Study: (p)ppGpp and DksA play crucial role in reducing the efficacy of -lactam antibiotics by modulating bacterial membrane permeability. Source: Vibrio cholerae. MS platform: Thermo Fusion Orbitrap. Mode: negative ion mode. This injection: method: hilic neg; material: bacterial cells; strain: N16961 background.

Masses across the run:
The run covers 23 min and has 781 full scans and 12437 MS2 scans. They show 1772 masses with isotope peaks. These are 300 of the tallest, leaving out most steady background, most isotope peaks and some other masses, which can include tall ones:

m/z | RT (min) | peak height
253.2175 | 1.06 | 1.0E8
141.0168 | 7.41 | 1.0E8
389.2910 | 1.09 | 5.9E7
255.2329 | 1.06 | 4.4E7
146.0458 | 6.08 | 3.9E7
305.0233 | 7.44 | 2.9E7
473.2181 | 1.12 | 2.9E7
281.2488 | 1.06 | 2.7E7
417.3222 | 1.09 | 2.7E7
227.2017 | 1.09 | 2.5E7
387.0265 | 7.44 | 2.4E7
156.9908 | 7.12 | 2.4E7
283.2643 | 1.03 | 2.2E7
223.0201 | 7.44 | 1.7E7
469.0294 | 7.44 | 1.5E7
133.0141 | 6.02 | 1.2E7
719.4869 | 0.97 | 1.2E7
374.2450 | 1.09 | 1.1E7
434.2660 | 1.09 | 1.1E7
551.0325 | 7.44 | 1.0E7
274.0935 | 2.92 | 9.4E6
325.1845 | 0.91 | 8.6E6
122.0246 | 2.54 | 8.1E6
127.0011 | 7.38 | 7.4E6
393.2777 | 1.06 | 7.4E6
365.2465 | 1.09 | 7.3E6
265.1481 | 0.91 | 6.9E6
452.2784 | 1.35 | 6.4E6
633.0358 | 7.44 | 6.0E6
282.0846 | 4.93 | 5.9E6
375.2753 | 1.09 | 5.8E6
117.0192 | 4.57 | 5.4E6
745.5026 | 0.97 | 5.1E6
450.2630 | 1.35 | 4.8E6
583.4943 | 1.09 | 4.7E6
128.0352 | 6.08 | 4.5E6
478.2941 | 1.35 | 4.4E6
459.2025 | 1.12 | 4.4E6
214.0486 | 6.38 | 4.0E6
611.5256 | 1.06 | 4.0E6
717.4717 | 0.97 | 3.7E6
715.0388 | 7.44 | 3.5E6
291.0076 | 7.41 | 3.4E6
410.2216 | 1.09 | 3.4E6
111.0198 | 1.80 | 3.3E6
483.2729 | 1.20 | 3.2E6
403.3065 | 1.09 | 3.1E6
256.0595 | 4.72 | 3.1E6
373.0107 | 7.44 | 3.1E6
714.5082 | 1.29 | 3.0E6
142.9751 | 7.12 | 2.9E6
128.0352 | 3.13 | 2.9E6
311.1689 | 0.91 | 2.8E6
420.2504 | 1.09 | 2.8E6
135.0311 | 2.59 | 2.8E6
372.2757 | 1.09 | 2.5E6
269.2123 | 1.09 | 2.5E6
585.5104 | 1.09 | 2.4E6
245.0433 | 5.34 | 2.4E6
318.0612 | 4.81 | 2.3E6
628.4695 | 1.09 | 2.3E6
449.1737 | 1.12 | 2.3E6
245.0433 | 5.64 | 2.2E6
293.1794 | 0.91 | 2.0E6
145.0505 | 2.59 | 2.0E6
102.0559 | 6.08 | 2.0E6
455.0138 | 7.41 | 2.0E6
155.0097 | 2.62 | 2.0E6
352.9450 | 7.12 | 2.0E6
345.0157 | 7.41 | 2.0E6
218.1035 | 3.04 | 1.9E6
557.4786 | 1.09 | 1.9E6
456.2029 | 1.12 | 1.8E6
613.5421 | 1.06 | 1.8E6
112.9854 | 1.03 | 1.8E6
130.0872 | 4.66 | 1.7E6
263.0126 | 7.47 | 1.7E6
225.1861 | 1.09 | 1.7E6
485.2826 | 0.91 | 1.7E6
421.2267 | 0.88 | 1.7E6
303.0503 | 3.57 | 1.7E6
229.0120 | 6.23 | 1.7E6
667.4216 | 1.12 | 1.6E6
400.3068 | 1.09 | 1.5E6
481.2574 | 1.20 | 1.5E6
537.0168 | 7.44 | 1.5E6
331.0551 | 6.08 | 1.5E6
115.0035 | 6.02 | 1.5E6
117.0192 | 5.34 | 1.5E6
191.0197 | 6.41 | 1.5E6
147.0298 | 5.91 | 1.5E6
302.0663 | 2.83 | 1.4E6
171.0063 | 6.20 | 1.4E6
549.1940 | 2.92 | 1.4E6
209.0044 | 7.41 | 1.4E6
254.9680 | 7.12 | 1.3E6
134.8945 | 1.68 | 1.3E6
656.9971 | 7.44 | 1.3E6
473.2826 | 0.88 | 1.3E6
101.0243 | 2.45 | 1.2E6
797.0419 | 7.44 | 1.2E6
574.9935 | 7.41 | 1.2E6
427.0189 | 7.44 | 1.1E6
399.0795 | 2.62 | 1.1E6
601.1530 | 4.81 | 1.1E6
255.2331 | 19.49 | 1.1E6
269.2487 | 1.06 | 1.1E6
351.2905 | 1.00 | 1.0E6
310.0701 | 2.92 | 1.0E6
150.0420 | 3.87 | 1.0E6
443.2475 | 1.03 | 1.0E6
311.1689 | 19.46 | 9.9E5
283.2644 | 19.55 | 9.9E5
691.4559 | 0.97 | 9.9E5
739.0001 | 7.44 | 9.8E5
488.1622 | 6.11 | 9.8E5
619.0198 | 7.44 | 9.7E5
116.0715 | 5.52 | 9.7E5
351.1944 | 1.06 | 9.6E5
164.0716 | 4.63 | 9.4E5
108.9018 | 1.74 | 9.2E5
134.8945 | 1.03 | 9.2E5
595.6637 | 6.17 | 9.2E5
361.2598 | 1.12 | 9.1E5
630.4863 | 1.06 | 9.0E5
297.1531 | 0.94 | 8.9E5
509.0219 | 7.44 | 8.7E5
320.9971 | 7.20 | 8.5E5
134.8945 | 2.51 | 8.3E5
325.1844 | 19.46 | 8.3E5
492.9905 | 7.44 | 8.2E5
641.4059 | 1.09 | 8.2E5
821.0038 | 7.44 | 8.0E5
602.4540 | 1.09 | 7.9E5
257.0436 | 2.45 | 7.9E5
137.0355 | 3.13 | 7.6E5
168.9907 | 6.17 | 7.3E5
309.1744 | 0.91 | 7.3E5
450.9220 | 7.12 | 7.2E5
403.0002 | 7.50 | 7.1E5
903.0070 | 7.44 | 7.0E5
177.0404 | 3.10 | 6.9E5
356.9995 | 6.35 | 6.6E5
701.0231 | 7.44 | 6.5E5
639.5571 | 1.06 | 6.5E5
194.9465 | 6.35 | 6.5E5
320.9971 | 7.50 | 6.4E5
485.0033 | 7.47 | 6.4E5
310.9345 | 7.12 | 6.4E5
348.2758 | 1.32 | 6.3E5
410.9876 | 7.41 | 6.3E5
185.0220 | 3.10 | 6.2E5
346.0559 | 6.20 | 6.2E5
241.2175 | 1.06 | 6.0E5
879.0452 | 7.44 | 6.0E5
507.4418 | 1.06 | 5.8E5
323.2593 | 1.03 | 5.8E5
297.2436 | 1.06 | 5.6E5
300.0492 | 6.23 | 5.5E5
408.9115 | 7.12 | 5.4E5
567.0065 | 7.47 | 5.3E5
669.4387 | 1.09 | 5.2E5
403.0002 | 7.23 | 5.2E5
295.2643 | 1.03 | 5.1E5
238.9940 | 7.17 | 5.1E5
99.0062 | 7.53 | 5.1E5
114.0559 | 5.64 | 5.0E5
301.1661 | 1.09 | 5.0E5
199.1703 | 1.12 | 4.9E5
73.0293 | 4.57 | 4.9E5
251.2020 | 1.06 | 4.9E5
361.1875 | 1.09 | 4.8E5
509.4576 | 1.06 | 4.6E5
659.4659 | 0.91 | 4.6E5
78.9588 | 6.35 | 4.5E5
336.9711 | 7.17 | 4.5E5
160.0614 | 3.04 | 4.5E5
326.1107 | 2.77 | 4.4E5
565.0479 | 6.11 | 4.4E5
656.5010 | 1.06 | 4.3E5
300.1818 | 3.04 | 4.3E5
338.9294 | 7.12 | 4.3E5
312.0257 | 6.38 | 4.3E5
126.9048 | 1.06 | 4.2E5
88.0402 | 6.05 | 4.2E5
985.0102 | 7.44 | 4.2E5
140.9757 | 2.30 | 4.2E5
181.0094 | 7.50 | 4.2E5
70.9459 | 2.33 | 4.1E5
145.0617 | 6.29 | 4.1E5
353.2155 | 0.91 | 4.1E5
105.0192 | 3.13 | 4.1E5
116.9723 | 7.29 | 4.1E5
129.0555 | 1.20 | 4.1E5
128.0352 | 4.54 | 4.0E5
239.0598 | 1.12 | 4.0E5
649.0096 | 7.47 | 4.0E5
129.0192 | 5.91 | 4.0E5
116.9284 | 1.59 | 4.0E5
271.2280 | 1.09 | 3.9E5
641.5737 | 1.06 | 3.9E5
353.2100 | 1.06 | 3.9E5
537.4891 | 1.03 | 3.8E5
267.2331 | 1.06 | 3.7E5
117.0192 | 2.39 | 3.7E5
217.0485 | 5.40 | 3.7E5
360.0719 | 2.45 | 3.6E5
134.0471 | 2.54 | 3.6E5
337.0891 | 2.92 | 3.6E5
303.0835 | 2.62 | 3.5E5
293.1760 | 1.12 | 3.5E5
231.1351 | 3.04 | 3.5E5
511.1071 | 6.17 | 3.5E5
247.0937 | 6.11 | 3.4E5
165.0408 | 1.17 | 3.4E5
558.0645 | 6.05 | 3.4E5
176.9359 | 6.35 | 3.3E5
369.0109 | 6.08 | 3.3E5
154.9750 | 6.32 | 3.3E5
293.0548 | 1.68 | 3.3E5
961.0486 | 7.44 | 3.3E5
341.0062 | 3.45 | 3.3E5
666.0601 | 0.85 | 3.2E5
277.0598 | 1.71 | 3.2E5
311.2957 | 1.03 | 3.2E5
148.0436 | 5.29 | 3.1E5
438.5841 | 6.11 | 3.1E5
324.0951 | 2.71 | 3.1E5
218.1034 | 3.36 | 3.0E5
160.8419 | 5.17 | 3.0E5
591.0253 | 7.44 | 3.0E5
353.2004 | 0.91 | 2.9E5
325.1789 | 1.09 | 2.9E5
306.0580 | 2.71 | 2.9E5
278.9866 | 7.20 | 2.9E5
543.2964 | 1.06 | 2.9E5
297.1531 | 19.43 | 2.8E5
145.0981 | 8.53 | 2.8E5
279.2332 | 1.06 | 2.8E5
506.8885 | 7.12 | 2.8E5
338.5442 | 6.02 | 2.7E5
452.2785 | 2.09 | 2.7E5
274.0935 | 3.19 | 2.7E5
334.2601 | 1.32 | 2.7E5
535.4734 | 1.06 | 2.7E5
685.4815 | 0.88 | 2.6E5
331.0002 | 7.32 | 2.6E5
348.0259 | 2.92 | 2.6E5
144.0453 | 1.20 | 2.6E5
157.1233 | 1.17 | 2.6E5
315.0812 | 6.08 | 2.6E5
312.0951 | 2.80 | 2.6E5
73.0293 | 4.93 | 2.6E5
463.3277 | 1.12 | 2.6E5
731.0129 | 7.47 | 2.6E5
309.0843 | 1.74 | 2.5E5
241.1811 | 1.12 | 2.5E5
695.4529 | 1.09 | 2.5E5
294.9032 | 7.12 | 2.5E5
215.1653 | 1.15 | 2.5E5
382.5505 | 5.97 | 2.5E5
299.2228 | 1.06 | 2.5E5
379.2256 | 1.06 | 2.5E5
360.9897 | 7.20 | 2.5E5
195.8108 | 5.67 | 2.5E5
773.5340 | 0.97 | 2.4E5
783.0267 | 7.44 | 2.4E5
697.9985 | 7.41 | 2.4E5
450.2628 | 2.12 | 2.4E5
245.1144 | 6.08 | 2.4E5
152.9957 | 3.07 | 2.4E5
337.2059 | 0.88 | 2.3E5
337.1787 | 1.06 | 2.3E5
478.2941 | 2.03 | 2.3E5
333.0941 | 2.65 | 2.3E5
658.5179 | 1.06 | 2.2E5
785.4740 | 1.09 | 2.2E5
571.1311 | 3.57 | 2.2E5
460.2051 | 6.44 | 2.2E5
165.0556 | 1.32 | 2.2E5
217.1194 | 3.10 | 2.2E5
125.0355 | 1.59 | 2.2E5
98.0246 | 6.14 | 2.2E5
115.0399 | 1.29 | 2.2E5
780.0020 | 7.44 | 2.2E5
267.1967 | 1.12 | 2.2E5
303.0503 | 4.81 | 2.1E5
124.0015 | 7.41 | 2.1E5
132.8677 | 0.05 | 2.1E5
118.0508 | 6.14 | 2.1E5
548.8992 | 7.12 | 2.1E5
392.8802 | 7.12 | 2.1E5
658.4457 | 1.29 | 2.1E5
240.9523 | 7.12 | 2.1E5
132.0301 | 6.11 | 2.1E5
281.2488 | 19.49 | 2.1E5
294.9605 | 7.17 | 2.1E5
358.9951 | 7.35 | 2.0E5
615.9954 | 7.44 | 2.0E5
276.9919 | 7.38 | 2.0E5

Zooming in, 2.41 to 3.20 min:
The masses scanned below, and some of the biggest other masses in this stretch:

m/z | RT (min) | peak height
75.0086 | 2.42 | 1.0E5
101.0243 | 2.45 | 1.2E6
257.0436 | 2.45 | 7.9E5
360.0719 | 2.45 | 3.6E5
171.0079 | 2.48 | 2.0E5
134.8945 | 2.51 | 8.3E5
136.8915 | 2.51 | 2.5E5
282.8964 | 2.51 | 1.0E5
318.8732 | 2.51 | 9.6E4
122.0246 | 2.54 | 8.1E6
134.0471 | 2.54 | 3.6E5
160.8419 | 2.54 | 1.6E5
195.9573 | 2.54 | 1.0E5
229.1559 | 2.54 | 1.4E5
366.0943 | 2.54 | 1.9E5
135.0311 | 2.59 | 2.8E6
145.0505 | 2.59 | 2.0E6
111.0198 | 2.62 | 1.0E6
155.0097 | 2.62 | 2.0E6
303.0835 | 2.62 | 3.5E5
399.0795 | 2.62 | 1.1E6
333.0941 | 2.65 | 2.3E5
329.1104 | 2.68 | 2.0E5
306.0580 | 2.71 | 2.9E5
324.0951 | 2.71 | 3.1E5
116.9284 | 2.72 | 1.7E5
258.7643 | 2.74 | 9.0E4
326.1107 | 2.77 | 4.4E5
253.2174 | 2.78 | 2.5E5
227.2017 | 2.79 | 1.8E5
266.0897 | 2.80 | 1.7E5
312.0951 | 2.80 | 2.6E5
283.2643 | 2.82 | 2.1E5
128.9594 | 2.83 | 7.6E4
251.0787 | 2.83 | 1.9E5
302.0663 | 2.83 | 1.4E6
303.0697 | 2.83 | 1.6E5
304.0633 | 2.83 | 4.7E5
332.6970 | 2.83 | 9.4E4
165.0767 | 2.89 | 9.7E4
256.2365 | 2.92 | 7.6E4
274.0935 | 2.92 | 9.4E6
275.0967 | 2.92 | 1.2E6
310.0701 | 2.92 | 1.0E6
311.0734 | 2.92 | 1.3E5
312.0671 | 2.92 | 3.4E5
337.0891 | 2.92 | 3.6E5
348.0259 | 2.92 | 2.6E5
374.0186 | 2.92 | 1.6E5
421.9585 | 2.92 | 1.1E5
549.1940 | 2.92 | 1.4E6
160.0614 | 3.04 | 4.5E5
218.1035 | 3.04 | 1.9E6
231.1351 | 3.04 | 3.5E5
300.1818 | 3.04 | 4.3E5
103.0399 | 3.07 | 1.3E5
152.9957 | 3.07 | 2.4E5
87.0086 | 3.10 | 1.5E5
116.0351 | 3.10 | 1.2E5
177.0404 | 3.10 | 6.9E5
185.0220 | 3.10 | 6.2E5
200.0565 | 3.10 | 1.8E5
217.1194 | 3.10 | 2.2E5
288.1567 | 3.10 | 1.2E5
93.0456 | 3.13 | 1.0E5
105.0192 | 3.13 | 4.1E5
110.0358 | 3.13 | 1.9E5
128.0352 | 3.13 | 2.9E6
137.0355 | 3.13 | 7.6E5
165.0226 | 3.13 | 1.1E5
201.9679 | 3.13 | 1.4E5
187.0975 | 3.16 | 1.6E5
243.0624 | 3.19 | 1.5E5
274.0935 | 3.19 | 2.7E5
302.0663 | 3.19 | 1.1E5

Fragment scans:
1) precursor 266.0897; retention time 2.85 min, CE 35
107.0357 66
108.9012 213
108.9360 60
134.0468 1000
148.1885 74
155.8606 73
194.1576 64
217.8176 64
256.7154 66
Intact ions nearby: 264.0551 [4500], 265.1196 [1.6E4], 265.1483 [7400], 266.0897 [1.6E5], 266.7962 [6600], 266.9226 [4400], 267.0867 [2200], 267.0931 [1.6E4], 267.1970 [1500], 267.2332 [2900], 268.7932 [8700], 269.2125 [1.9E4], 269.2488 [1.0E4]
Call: Tentatively Adenosine, Nc1ncnc2c1ncn2C1OC(CO)C(O)C1O or a related isomer (C10H13N5O4, [M-H]-). This scan alone may not settle the call. Confidence 0.61.
Fragment ions:
134.0468 C5H4N5-
107.0357 C4H3N4-
Structure candidates for C10H13N5O4 [M-H]-, most likely first:
Adenosine, Nc1ncnc2c1ncn2C1OC(CO)C(O)C1O, p=42%
2-(hydroxymethyl)-5-(2-imino-1H-purin-9-yl)oxolane-3,4-diol, N=c1nc2c(c[nH]1)ncn2C1OC(CO)C(O)C1O, p=6%
Nc1nncc2c1ncn2C1OC(CO)C(O)C1O, p=4%
other, p=48%

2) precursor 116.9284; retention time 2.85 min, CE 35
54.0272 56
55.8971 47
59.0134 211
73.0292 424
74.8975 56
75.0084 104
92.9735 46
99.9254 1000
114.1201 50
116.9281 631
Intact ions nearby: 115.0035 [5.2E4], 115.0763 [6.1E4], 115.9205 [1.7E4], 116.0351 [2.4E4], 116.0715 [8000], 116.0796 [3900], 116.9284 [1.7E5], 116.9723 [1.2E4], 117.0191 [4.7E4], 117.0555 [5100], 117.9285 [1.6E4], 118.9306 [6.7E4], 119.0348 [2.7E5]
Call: No formula scored well. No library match.

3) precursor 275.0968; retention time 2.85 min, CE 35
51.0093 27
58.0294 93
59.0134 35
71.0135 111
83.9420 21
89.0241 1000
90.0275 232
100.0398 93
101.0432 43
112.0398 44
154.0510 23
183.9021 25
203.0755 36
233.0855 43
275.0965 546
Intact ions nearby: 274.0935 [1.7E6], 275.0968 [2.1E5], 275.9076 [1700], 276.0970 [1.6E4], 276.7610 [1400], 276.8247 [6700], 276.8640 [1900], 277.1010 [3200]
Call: Ion C11H16NO7-, likely [M-H]- of C11H17NO7; structure open. The selected precursor is its M+1 isotope peak. Confidence 0.92.

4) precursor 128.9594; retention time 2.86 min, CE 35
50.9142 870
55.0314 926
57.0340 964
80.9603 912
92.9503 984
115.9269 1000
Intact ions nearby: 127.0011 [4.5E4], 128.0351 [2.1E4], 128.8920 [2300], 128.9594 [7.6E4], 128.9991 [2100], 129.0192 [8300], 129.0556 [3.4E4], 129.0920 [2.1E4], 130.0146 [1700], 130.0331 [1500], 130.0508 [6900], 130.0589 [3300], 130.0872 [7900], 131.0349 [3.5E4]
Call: Likely inorganic or metal-containing ion. Confidence 0.65.

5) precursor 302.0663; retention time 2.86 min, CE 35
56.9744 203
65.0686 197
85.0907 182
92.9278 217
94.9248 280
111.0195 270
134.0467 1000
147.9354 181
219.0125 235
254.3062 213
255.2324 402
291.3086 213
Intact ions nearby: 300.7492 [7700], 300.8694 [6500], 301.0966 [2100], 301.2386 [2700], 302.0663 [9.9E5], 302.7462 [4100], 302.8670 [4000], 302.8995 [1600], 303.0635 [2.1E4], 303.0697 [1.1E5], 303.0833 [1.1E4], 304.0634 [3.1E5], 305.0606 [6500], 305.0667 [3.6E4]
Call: Elutes with scan 1, and together they fit one molecule, C10H13N5O4, as [M-H]- there and [M+Cl]- here. [M+Cl]- of C10H13N5O4; best candidate, uncertain: Adenosine, Nc1ncnc2c1ncn2C1OC(CO)C(O)C1O. Some main peaks are unassigned, so the spectrum may be mixed.

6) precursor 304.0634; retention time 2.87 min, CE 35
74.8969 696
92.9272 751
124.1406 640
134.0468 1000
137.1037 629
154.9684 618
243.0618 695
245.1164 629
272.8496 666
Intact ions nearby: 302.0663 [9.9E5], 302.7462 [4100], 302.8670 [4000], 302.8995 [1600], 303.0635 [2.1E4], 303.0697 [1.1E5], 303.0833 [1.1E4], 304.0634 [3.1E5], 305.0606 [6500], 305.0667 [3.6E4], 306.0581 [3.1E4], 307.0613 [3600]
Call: Tentative composition C10H13ClN5O4-. The selected precursor is its M+2 isotope peak.

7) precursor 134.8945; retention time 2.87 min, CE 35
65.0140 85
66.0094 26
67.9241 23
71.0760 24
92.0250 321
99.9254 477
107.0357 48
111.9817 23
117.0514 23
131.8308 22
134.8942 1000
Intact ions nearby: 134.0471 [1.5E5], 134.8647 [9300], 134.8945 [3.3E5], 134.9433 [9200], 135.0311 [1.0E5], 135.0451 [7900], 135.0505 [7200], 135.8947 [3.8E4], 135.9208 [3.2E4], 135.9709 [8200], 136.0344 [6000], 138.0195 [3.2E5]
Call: No formula scored well. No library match.

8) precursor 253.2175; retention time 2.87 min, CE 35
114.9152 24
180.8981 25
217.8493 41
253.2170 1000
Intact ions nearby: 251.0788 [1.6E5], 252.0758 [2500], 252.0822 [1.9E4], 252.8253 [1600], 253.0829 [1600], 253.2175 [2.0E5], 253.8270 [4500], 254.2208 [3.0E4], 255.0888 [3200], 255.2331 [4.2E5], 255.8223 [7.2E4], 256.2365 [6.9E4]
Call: Tentative composition C16H29O2-.

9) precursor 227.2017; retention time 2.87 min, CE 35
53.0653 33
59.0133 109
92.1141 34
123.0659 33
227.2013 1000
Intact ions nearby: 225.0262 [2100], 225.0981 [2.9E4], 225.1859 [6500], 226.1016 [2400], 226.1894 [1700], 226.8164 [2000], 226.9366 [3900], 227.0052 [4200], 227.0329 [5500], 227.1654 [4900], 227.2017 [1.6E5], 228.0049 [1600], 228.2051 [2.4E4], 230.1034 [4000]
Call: Ion C14H27O2-, likely [M-H]- of C14H28O2; structure open. Confidence 0.73.
Fragment ions:
227.2013 C14H27O2- precursor
59.0133 C2H3O2-
Structure candidates for C14H28O2 [M-H]-, most likely first:
Dodecyl acetate, CCCCCCCCCCCCOC(C)=O, p=25%
dodecan-6-yl acetate, CCCCCCC(CCCCC)OC(C)=O, p=4%
10-methylundecyl acetate, CC(=O)OCCCCCCCCCC(C)C, p=3%
other, p=68%

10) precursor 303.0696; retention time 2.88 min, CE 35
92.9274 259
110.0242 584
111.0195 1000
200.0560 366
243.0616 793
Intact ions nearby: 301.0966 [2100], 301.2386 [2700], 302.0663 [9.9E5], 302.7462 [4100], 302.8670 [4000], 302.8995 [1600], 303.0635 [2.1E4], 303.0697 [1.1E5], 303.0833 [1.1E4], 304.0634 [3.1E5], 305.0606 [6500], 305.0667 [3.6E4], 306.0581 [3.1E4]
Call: [M+Cl]- of C10H13N5O4; best candidate, uncertain: Adenosine, Nc1ncnc2c1ncn2C1OC(CO)C(O)C1O. The selected precursor is its M+1 isotope peak. Confidence 0.50.

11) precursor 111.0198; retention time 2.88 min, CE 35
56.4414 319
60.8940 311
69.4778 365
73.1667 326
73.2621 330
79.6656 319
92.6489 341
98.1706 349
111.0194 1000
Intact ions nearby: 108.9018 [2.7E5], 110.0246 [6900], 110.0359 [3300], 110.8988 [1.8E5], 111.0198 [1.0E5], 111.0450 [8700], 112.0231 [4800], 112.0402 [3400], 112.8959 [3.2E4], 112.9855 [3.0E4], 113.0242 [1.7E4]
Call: Composition C4H3N2O2-; not identified further. This scan alone may not settle the call. Some main peaks are unassigned, so the spectrum may be mixed. The spectrum may be mixed.

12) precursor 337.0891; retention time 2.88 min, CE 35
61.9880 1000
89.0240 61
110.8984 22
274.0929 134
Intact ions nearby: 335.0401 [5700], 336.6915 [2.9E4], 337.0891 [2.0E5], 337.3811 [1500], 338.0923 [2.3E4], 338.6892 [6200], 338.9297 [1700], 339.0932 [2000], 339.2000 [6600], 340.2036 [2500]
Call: Tentative composition C11H17N2O10-. Confidence 0.68.
Fragment ions:
89.0240 C3H5O3-

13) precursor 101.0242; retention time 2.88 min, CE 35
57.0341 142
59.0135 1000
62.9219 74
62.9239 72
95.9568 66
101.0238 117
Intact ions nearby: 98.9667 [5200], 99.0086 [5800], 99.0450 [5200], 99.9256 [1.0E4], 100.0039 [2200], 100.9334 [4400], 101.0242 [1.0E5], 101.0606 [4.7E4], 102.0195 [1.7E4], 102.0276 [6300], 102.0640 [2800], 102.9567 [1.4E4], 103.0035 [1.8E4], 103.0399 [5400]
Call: Tentative composition C4H5O3-. Confidence 0.89.
Fragment ions:
101.0238 C4H5O3- precursor
59.0135 C2H3O2-
57.0341 C3H5O-

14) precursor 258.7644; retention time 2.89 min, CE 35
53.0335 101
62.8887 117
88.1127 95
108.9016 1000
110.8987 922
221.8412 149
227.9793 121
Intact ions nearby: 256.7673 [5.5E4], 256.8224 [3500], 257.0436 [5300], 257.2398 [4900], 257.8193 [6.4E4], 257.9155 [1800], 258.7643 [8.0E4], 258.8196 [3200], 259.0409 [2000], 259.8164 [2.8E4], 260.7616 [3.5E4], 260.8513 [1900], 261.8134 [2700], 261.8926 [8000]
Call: Likely inorganic or metal-containing ion. Confidence 0.80.

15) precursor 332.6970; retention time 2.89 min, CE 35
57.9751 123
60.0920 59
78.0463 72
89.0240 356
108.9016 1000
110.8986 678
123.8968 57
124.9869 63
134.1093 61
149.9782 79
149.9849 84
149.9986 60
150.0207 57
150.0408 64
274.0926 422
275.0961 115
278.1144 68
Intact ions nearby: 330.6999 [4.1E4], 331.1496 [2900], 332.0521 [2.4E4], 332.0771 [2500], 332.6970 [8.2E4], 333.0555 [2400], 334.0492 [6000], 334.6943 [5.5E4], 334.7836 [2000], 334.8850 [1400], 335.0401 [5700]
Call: Likely inorganic or metal-containing ion. Confidence 0.80.

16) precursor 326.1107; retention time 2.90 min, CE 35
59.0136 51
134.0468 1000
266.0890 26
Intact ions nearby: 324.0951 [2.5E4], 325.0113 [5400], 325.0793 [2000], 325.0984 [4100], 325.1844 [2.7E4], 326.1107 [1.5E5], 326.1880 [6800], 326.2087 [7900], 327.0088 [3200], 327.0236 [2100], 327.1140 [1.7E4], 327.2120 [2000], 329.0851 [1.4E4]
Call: Likely Adenosine, Nc1ncnc2c1ncn2C1OC(CO)C(O)C1O (C10H13N5O4, [M+CH3COO]-). Confidence 0.72. Class: Purine nucleosides.
Fragment ions:
134.0468 C5H4N5- deprotonated adenine
59.0136 C2H3O2-
Structure candidates for C10H13N5O4 [M+CH3COO]-, most likely first:
Adenosine, Nc1ncnc2c1ncn2C1OC(CO)C(O)C1O, p=72%
other, p=28%

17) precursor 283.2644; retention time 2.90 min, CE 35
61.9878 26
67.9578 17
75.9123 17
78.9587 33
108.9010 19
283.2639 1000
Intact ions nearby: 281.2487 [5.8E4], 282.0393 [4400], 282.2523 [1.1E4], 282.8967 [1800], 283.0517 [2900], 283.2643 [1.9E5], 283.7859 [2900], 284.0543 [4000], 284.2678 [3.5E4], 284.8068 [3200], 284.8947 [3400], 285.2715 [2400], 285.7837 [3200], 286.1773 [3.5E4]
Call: Tentative composition C18H35O2-.

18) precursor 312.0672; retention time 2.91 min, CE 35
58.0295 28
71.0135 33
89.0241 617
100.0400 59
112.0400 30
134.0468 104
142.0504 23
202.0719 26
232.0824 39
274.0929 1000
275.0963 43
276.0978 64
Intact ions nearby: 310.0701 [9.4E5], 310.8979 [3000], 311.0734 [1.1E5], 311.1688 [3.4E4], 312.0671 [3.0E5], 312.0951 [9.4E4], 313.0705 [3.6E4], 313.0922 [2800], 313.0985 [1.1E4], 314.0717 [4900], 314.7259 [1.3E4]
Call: Ion C11H17ClNO7-, likely [M+Cl]- of C11H17NO7; structure open. The selected precursor is its M+2 isotope peak. Confidence 0.84.

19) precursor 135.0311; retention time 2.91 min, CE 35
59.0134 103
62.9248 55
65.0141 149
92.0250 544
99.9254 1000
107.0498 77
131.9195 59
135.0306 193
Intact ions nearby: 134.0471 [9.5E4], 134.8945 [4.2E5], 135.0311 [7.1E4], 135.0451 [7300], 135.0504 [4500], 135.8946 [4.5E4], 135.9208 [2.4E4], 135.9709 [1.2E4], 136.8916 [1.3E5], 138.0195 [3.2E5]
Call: Composition C5H3N4O-; not identified further. This scan alone may not settle the call. The spectrum may be mixed.

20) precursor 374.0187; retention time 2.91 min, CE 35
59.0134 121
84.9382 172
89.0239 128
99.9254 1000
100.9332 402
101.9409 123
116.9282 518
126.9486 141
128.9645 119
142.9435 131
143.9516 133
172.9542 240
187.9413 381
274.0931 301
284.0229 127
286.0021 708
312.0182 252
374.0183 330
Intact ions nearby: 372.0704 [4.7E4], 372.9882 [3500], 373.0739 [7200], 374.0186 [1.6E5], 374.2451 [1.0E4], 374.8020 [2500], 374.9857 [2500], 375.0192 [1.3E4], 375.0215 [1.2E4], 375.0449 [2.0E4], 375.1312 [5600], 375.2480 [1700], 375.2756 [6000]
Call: Likely inorganic or metal-containing ion. Confidence 0.80.

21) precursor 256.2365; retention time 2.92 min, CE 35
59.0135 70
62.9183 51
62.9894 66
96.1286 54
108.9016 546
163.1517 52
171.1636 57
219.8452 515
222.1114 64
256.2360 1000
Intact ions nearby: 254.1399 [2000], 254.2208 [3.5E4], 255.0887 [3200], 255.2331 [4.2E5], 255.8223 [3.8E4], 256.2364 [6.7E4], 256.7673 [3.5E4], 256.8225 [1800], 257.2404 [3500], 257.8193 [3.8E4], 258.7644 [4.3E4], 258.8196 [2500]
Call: Composition C16H31O2-; not identified further. The selected precursor is its M+1 isotope peak. The spectrum may be mixed.

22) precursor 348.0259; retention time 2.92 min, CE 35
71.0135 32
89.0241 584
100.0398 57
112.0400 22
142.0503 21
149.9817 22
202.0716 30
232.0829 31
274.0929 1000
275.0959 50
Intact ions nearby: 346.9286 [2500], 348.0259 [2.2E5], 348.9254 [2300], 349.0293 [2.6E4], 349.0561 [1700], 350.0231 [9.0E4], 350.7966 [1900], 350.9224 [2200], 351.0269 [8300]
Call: No formula scored well. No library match.

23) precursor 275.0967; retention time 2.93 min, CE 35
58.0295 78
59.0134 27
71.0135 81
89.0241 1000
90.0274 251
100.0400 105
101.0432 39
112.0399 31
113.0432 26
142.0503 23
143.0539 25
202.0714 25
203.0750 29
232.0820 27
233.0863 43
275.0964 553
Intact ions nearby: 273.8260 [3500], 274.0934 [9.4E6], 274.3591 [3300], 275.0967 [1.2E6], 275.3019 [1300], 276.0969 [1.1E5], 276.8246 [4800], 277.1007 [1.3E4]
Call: Ion C11H16NO7-, likely [M-H]- of C11H17NO7; structure open. The selected precursor is its M+1 isotope peak. Confidence 0.72.

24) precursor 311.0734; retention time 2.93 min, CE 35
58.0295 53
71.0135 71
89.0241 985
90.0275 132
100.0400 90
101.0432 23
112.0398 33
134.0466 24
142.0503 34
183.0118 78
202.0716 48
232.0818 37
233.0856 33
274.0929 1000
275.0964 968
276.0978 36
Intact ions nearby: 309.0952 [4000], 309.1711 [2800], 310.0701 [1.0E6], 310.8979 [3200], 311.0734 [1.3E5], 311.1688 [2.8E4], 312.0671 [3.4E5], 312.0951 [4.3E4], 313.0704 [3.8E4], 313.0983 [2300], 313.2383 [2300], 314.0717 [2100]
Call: Ion C11H17ClNO7-, likely [M+Cl]- of C11H17NO7; structure open. The selected precursor is its M+1 isotope peak. Confidence 0.83.

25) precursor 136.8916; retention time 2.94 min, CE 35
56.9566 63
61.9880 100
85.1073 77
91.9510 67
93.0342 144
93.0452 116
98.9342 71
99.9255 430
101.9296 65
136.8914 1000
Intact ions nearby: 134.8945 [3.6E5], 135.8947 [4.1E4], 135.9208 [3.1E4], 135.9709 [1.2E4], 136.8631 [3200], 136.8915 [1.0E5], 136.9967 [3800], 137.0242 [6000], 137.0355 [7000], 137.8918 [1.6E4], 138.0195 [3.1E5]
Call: No formula scored well. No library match.

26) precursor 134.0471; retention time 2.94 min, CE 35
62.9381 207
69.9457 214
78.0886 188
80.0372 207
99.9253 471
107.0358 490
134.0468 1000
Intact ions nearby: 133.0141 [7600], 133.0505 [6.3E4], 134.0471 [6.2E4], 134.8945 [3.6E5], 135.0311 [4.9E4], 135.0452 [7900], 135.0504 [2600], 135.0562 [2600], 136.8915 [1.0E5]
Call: Tentative composition C5H4N5-. Possibly formed in the source.

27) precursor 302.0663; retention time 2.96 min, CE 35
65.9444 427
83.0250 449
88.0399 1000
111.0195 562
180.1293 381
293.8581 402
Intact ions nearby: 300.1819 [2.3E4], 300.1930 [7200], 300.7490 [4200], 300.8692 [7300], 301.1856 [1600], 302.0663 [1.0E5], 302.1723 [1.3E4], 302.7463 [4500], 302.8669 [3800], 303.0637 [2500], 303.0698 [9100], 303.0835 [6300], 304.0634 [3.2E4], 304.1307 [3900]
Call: Appears at about the same time as scan 16, and together they fit one molecule, C10H13N5O4, as [M+CH3COO]- there and [M+Cl]- here. [M+Cl]- of C10H13N5O4; best candidate, uncertain: Adenosine, Nc1ncnc2c1ncn2C1OC(CO)C(O)C1O. This scan alone may not settle the call. Confidence 0.51.
Fragment ions:
111.0195 C4H3N2O2-
88.0399 C3H6NO2-
83.0250 C3H3N2O-
Structure candidates for C10H13N5O4 [M+Cl]-, most likely first:
Adenosine, Nc1ncnc2c1ncn2C1OC(CO)C(O)C1O, p=51%
Nc1nncc2c1ncn2C1OC(CO)C(O)C1O, p=3%
other, p=46%

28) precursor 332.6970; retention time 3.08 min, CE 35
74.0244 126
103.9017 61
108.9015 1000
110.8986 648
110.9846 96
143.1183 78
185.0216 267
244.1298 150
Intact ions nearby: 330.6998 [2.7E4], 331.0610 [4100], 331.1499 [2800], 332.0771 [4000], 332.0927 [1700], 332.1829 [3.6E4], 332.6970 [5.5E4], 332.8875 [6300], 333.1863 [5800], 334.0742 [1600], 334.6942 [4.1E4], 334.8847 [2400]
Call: Likely inorganic or metal-containing ion. Confidence 0.65.

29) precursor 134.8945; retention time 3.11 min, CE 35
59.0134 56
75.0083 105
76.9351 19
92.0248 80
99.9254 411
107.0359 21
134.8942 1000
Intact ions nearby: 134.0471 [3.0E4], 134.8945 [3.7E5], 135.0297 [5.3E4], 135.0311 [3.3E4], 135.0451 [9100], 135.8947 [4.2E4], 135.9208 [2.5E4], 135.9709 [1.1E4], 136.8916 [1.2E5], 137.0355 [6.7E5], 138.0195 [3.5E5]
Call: No formula scored well. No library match.

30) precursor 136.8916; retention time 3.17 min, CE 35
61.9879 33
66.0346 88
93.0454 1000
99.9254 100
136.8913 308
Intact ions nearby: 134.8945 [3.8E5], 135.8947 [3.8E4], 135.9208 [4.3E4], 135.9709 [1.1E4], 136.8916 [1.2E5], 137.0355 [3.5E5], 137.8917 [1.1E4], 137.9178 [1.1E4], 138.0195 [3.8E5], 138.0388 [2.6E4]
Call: No formula scored well. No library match. The spectrum may be mixed.

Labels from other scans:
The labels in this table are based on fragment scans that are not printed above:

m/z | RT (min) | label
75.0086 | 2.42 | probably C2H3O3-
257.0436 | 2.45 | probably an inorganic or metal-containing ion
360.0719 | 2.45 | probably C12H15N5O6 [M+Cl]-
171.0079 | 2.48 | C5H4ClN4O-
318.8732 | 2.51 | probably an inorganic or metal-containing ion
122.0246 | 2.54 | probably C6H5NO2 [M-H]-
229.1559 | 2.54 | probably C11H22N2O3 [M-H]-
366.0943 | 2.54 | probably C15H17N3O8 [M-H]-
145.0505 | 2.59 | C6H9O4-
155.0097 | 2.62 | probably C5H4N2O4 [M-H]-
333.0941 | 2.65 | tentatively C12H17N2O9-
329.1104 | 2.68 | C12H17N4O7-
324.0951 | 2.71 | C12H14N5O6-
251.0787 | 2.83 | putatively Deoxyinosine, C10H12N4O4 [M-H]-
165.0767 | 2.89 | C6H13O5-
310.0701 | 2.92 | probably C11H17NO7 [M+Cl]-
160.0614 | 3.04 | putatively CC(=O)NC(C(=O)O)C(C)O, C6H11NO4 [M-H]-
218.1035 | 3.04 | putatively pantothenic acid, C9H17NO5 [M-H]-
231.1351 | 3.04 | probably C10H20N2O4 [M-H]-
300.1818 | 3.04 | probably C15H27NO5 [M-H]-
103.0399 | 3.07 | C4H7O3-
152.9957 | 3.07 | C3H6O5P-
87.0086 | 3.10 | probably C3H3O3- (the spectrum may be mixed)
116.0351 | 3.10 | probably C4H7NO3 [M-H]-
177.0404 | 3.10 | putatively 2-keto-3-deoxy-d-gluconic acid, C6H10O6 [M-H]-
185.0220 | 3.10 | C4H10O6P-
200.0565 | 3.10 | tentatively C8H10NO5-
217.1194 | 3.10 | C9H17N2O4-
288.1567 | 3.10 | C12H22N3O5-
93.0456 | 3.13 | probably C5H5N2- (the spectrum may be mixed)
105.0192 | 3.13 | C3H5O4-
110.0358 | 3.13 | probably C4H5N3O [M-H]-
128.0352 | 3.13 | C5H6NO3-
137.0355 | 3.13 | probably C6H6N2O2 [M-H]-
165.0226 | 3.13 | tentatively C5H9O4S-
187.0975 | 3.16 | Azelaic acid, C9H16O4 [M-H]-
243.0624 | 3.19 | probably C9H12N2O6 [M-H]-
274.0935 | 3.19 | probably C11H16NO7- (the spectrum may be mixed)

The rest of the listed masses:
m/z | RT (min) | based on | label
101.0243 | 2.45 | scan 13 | tentatively C4H5O3-
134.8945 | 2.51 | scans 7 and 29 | no label
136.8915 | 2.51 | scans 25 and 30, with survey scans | probably an isotope peak of 134.8945
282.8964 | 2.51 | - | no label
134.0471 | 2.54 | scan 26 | tentatively C5H4N5-
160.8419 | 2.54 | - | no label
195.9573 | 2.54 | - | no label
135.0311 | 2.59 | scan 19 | probably C5H3N4O- (the spectrum may be mixed)
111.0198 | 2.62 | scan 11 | probably C4H3N2O2- (the spectrum may be mixed)
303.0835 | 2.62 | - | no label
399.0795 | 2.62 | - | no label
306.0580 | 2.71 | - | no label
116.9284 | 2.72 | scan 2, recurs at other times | no label (perhaps background, or a peak's tail)
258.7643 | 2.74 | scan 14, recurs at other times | probably an inorganic or metal-containing ion (perhaps background, or a peak's tail)
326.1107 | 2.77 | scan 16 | likely Adenosine, C10H13N5O4 [M+CH3COO]-
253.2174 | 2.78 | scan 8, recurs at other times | tentatively C16H29O2- (perhaps background, or a peak's tail)
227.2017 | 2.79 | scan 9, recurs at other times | probably C14H28O2 [M-H]- (perhaps background, or a peak's tail)
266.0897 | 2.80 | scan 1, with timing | probably [M-H]- of the molecule that gives 326.1107 (likely Adenosine)
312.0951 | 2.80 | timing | probably [M+HCOO]- of the molecule that gives 326.1107 (likely Adenosine)
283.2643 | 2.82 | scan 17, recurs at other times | tentatively C18H35O2- (perhaps background, or a peak's tail)
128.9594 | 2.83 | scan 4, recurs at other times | probably an inorganic or metal-containing ion (perhaps background, or a peak's tail)
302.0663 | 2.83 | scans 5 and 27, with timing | probably [M+Cl]- of the molecule that gives 326.1107 (likely Adenosine)
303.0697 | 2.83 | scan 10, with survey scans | probably an isotope peak of 302.0663
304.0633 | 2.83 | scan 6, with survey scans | probably an isotope peak of 302.0663
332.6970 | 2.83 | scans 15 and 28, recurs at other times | probably an inorganic or metal-containing ion (perhaps background, or a peak's tail)
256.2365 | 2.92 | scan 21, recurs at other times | perhaps an isotope peak of C16H31O2- (perhaps background, or a peak's tail)
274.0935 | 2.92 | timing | probably [M-H]- of the molecule that gives 310.0701 (C11H17NO7)
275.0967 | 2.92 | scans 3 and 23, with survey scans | probably an isotope peak of 274.0935
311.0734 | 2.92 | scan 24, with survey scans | probably an isotope peak of 310.0701
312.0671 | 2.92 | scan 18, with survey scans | probably an isotope peak of 310.0701
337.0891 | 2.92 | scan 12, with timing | probably [M+NO3]- of the molecule that gives 310.0701 (C11H17NO7)
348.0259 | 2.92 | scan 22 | no label
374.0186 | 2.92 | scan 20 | probably an inorganic or metal-containing ion
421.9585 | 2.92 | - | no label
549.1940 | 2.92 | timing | probably [2M-H]- of the molecule that gives 310.0701 (C11H17NO7)
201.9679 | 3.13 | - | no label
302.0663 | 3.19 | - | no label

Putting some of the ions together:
- At 2.77 min, 4 masses probably come from one molecule, likely Adenosine (C10H13N5O4): 326.1107 [M+CH3COO]-, 266.0897 [M-H]-, 312.0951 [M+HCOO]- and 302.0663 [M+Cl]-.
- At 2.92 min, 4 masses probably come from one molecule, C11H17NO7: 310.0701 [M+Cl]-, 274.0935 [M-H]-, 337.0891 [M+NO3]- and 549.1940 [2M-H]-.